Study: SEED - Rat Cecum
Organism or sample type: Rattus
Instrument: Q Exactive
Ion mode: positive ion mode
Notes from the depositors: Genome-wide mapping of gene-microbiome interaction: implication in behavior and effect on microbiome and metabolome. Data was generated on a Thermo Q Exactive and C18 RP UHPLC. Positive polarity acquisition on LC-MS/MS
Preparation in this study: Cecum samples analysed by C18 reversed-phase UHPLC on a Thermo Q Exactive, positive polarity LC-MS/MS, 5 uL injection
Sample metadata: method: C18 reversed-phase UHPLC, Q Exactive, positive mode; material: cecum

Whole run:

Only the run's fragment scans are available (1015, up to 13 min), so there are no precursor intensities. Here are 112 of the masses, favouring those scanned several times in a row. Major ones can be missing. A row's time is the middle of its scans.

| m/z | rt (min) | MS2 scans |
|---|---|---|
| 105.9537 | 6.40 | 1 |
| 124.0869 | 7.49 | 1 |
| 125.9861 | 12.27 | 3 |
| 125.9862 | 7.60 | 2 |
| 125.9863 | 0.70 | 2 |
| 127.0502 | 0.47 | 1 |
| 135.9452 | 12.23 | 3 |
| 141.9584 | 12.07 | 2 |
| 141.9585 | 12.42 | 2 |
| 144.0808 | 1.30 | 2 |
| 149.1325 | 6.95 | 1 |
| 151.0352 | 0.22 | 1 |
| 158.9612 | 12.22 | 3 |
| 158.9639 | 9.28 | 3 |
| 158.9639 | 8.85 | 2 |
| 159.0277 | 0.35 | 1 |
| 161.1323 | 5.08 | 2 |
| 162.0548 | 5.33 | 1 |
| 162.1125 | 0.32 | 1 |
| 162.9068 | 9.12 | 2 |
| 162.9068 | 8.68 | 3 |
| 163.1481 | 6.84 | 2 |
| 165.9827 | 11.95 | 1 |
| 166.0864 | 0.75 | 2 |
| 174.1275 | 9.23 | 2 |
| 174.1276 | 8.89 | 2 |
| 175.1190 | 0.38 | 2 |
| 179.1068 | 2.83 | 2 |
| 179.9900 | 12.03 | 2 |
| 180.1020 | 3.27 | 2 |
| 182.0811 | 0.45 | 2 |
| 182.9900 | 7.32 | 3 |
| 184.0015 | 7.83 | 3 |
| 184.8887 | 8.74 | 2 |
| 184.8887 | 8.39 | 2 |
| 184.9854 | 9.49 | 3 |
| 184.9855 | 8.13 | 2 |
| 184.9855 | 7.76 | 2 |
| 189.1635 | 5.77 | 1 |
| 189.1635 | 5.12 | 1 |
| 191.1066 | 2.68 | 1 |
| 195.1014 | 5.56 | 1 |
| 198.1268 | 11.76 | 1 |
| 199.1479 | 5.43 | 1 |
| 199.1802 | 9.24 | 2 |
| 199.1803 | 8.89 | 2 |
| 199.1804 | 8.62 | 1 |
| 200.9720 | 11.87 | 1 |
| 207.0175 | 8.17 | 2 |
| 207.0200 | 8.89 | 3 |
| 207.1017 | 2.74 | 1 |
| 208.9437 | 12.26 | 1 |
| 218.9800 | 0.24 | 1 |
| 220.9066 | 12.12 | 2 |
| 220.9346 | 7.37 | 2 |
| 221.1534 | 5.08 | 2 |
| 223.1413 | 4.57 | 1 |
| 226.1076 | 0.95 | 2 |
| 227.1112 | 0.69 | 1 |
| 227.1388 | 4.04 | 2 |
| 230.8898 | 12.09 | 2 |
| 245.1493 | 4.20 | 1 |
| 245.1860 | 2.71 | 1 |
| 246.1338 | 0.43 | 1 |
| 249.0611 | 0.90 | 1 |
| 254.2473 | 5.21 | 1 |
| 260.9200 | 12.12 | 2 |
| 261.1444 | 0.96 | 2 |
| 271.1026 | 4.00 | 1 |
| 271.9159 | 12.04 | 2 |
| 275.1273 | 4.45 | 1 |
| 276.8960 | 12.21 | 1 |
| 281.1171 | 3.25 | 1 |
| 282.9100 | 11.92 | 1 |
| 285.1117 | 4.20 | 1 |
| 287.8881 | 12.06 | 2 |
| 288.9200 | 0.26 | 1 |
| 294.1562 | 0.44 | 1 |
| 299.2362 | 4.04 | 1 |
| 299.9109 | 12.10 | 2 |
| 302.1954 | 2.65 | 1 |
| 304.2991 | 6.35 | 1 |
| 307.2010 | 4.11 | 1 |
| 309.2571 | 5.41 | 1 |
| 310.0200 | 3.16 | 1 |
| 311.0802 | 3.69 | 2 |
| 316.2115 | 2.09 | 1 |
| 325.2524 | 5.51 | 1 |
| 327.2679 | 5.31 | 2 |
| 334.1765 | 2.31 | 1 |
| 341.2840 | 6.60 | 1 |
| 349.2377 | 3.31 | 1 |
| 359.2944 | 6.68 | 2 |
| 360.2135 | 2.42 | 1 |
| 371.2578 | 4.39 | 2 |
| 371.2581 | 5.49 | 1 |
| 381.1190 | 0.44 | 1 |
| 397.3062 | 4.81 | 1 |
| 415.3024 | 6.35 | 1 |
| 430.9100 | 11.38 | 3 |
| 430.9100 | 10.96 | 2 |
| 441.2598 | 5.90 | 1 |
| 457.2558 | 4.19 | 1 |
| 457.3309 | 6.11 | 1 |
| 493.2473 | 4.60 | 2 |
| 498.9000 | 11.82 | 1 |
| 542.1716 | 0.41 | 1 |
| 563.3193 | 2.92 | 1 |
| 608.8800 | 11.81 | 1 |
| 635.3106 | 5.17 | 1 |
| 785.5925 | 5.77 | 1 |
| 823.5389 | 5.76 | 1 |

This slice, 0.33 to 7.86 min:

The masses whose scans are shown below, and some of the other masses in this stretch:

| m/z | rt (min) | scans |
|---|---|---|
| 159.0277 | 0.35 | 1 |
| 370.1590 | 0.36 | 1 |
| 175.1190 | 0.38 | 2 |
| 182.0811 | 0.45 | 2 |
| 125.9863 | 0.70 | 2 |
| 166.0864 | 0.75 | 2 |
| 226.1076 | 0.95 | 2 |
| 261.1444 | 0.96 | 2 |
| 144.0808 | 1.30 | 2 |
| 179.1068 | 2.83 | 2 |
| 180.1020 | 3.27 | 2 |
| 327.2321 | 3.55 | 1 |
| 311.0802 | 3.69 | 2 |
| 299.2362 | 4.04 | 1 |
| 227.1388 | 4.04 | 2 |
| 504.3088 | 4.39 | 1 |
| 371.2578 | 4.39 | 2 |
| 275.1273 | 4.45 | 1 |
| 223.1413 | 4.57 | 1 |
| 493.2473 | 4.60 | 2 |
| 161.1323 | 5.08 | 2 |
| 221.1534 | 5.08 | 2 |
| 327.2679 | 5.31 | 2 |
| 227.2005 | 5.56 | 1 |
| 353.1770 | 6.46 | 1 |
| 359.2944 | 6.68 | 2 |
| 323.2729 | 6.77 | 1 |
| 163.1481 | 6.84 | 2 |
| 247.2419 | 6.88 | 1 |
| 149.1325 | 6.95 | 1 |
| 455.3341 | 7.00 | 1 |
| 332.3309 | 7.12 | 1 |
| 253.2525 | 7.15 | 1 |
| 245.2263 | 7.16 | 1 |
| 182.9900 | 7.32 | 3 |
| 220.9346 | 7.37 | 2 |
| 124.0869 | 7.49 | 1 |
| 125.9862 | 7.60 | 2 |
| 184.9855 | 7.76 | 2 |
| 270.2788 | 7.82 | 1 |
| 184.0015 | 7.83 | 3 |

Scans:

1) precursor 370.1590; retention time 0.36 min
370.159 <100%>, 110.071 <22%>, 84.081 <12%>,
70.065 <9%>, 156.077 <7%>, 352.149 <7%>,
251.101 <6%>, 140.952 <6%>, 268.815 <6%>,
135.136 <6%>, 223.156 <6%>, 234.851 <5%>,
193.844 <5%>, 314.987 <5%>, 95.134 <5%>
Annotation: Tentative composition C14H25N3NaO7+. Another ion of the same compound would help confirm this.
Fragment ions:
70.065 = C4H8N+
84.081 = C5H10N+
110.071 = C5H8N3+
156.077 = C6H10N3O2+
223.156 = C13H21NO2+•
251.101 = C10H16N2NaO4+
352.149 = C14H23N3NaO6+
370.159 = C14H25N3NaO7+ precursor

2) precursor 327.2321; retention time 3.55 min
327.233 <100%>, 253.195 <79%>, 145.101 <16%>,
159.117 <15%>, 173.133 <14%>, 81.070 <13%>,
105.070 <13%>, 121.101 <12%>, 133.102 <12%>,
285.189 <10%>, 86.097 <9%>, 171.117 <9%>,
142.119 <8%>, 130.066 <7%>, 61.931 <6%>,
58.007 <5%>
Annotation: Fragments with one fitting formula: 173.133 C13H17+, 171.117 C13H15+, 159.117 C12H15+, 145.101 C11H13+, 121.101 C9H13+, 105.070 C8H9+, 86.097 C5H12N+, 81.070 C6H9+.

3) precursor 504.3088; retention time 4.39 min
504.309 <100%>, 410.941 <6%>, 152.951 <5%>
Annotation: Tentative composition C27H47NNaO4S+. Another ion of the same compound would help confirm this.

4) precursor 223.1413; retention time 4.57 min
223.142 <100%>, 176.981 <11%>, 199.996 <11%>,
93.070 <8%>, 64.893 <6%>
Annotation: The ion is C10H20N2NaO2+. Another ion of the same compound would help confirm this.

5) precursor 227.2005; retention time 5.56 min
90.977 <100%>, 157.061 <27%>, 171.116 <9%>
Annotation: Tentative composition C14H27O2+. Much of the strong signal is not assigned to this ion.

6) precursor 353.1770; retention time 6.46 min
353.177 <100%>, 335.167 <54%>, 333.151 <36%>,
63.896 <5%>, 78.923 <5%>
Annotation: Ion C20H22FN4O+, likely [M+H]+ of C20H21FN4O; structure open.
Fragment ions:
335.167 = C20H20FN4+
353.177 = C20H22FN4O+ precursor

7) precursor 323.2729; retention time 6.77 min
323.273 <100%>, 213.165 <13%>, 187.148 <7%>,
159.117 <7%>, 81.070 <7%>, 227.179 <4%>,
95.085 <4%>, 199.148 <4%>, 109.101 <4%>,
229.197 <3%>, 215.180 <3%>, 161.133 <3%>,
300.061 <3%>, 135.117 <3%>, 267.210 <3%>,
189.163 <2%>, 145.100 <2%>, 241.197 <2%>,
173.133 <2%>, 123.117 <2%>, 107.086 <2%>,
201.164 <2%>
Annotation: The ion is C24H35+.
Fragment ions:
81.070 = C6H9+
95.085 = C7H11+
107.086 = C8H11+
109.101 = C8H13+
123.117 = C9H15+
135.117 = C10H15+
145.100 = C11H13+
159.117 = C12H15+
161.133 = C12H17+
173.133 = C13H17+
187.148 = C14H19+
189.163 = C14H21+
199.148 = C15H19+
201.164 = C15H21+
213.165 = C16H21+
215.180 = C16H23+
227.179 = C17H23+
267.210 = C20H27+
323.273 = C24H35+ precursor

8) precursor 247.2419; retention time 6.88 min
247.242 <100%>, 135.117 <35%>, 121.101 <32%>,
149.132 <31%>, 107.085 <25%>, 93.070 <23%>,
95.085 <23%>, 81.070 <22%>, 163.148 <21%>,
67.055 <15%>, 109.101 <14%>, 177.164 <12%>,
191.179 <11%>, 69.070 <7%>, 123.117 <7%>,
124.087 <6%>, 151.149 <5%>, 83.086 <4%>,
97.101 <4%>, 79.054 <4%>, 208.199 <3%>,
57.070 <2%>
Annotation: The ion is C18H31+.
Fragment ions:
57.070 = C4H9+
67.055 = C5H7+
69.070 = C5H9+
79.054 = C6H7+
81.070 = C6H9+
83.086 = C6H11+
93.070 = C7H9+
95.085 = C7H11+
97.101 = C7H13+
107.085 = C8H11+
109.101 = C8H13+
121.101 = C9H13+
123.117 = C9H15+
135.117 = C10H15+
149.132 = C11H17+
151.149 = C11H19+
163.148 = C12H19+
177.164 = C13H21+
191.179 = C14H23+
247.242 = C18H31+ precursor

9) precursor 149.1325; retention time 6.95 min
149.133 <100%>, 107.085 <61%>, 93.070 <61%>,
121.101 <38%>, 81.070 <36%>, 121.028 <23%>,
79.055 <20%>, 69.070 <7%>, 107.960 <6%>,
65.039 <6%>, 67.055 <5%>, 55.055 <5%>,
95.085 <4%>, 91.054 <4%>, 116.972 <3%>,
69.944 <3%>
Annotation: The ion is C11H17+.
Fragment ions:
55.055 = C4H7+
65.039 = C5H5+
67.055 = C5H7+
69.070 = C5H9+
79.055 = C6H7+
81.070 = C6H9+
91.054 = C7H7+
93.070 = C7H9+
95.085 = C7H11+
107.085 = C8H11+
121.101 = C9H13+
149.133 = C11H17+ precursor

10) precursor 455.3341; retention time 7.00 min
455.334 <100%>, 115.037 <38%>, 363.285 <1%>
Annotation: The ion is C24H48NaO6+.
Fragment ions:
115.037 = C3H8NaO3+
455.334 = C24H48NaO6+ precursor

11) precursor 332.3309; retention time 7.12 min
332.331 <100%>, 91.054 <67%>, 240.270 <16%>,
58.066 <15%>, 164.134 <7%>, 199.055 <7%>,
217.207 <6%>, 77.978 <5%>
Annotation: Benzyl-dimethyl-tetradecylammonium, CCCCCCCCCCCCCC[N+](C)(C)Cc1ccccc1 or a close isomer (C23H42N, [M]+).
Fragment ions:
58.066 = C3H8N+
91.054 = C7H7+
240.270 = C16H34N+
332.331 = C23H42N+ precursor

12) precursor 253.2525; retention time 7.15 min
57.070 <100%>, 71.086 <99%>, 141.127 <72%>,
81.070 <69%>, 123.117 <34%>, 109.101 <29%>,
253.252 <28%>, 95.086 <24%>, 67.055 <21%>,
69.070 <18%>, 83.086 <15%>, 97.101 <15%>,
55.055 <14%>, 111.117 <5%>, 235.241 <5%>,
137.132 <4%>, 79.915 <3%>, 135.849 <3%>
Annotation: The ion is C17H33O+.
Fragment ions:
55.055 = C4H7+
57.070 = C4H9+
67.055 = C5H7+
69.070 = C5H9+
71.086 = C5H11+
81.070 = C6H9+
83.086 = C6H11+
95.086 = C7H11+
97.101 = C7H13+
109.101 = C8H13+
111.117 = C8H15+
123.117 = C9H15+
141.127 = C9H17O+
253.252 = C17H33O+ precursor

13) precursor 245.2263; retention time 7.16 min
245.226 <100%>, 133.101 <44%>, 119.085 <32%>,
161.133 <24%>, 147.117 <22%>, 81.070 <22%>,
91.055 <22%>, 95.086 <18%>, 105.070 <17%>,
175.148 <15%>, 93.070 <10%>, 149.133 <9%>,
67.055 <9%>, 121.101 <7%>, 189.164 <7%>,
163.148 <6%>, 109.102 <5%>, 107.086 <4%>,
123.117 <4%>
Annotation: The ion is C18H29+.
Fragment ions:
67.055 = C5H7+
81.070 = C6H9+
91.055 = C7H7+
93.070 = C7H9+
95.086 = C7H11+
105.070 = C8H9+
107.086 = C8H11+
109.102 = C8H13+
119.085 = C9H11+
121.101 = C9H13+
123.117 = C9H15+
133.101 = C10H13+
147.117 = C11H15+
149.133 = C11H17+
161.133 = C12H17+
163.148 = C12H19+
175.148 = C13H19+
189.164 = C14H21+
245.226 = C18H29+ precursor

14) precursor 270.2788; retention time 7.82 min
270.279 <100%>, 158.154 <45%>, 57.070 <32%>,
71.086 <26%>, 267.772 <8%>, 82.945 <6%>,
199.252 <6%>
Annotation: Ion C17H36NO+, likely [M+H]+ of C17H35NO; structure open.
Fragment ions:
57.070 = C4H9+
71.086 = C5H11+
158.154 = C9H20NO+
270.279 = C17H36NO+ precursor
Possible structures for C17H35NO [M+H]+ (probability):
N,N-bis(2-ethylhexyl)formamide, CCCCC(CC)CN(C=O)CC(CC)CCCC (28%)
N,N-dioctylformamide, CCCCCCCCN(C=O)CCCCCCCC (6%)
N-octylnonanamide, CCCCCCCCNC(=O)CCCCCCCC (4%)
none of these (62%)

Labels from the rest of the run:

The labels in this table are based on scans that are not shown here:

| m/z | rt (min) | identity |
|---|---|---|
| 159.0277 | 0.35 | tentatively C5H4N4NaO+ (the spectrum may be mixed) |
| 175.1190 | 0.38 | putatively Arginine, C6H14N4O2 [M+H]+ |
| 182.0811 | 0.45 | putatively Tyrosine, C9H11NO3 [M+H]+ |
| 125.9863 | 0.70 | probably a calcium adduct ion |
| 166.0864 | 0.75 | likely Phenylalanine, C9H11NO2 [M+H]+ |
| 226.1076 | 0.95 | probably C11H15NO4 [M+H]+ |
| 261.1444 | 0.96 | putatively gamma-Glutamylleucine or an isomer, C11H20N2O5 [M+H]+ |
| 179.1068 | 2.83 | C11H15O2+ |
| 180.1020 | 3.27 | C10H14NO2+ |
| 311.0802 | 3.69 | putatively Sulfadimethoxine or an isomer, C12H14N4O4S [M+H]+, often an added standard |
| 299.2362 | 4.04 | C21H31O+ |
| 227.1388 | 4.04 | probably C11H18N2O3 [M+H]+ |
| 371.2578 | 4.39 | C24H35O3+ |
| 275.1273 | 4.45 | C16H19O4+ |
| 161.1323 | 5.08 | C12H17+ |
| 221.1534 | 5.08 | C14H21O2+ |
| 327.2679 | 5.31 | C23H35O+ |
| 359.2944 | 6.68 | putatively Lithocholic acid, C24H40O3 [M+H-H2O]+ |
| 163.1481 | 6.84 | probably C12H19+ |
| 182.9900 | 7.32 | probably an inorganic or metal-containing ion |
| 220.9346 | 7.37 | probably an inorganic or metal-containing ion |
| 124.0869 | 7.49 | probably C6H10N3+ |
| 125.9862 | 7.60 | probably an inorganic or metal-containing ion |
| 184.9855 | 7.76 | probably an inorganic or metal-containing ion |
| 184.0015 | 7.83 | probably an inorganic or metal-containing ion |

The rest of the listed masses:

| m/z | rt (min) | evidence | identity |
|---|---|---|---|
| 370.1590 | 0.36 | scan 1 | tentatively C14H25N3NaO7+ |
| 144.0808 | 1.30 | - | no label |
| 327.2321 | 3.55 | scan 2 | no label |
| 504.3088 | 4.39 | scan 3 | tentatively C27H47NNaO4S+ |
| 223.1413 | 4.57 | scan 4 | probably C10H20N2NaO2+ |
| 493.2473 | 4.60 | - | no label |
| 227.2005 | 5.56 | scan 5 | tentatively C14H27O2+ (the spectrum may be mixed) |
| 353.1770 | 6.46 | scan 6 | probably C20H21FN4O [M+H]+ |
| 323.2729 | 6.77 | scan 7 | C24H35+ |
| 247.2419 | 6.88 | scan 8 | C18H31+ |
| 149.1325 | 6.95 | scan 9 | C11H17+ |
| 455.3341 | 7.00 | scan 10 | C24H48NaO6+ |
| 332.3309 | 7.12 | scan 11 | Benzyl-dimethyl-tetradecylammonium or an isomer, C23H42N [M]+, usually a lab contaminant |
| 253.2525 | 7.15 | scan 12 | C17H33O+ |
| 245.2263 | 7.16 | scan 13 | C18H29+ |
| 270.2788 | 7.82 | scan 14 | probably C17H35NO [M+H]+ |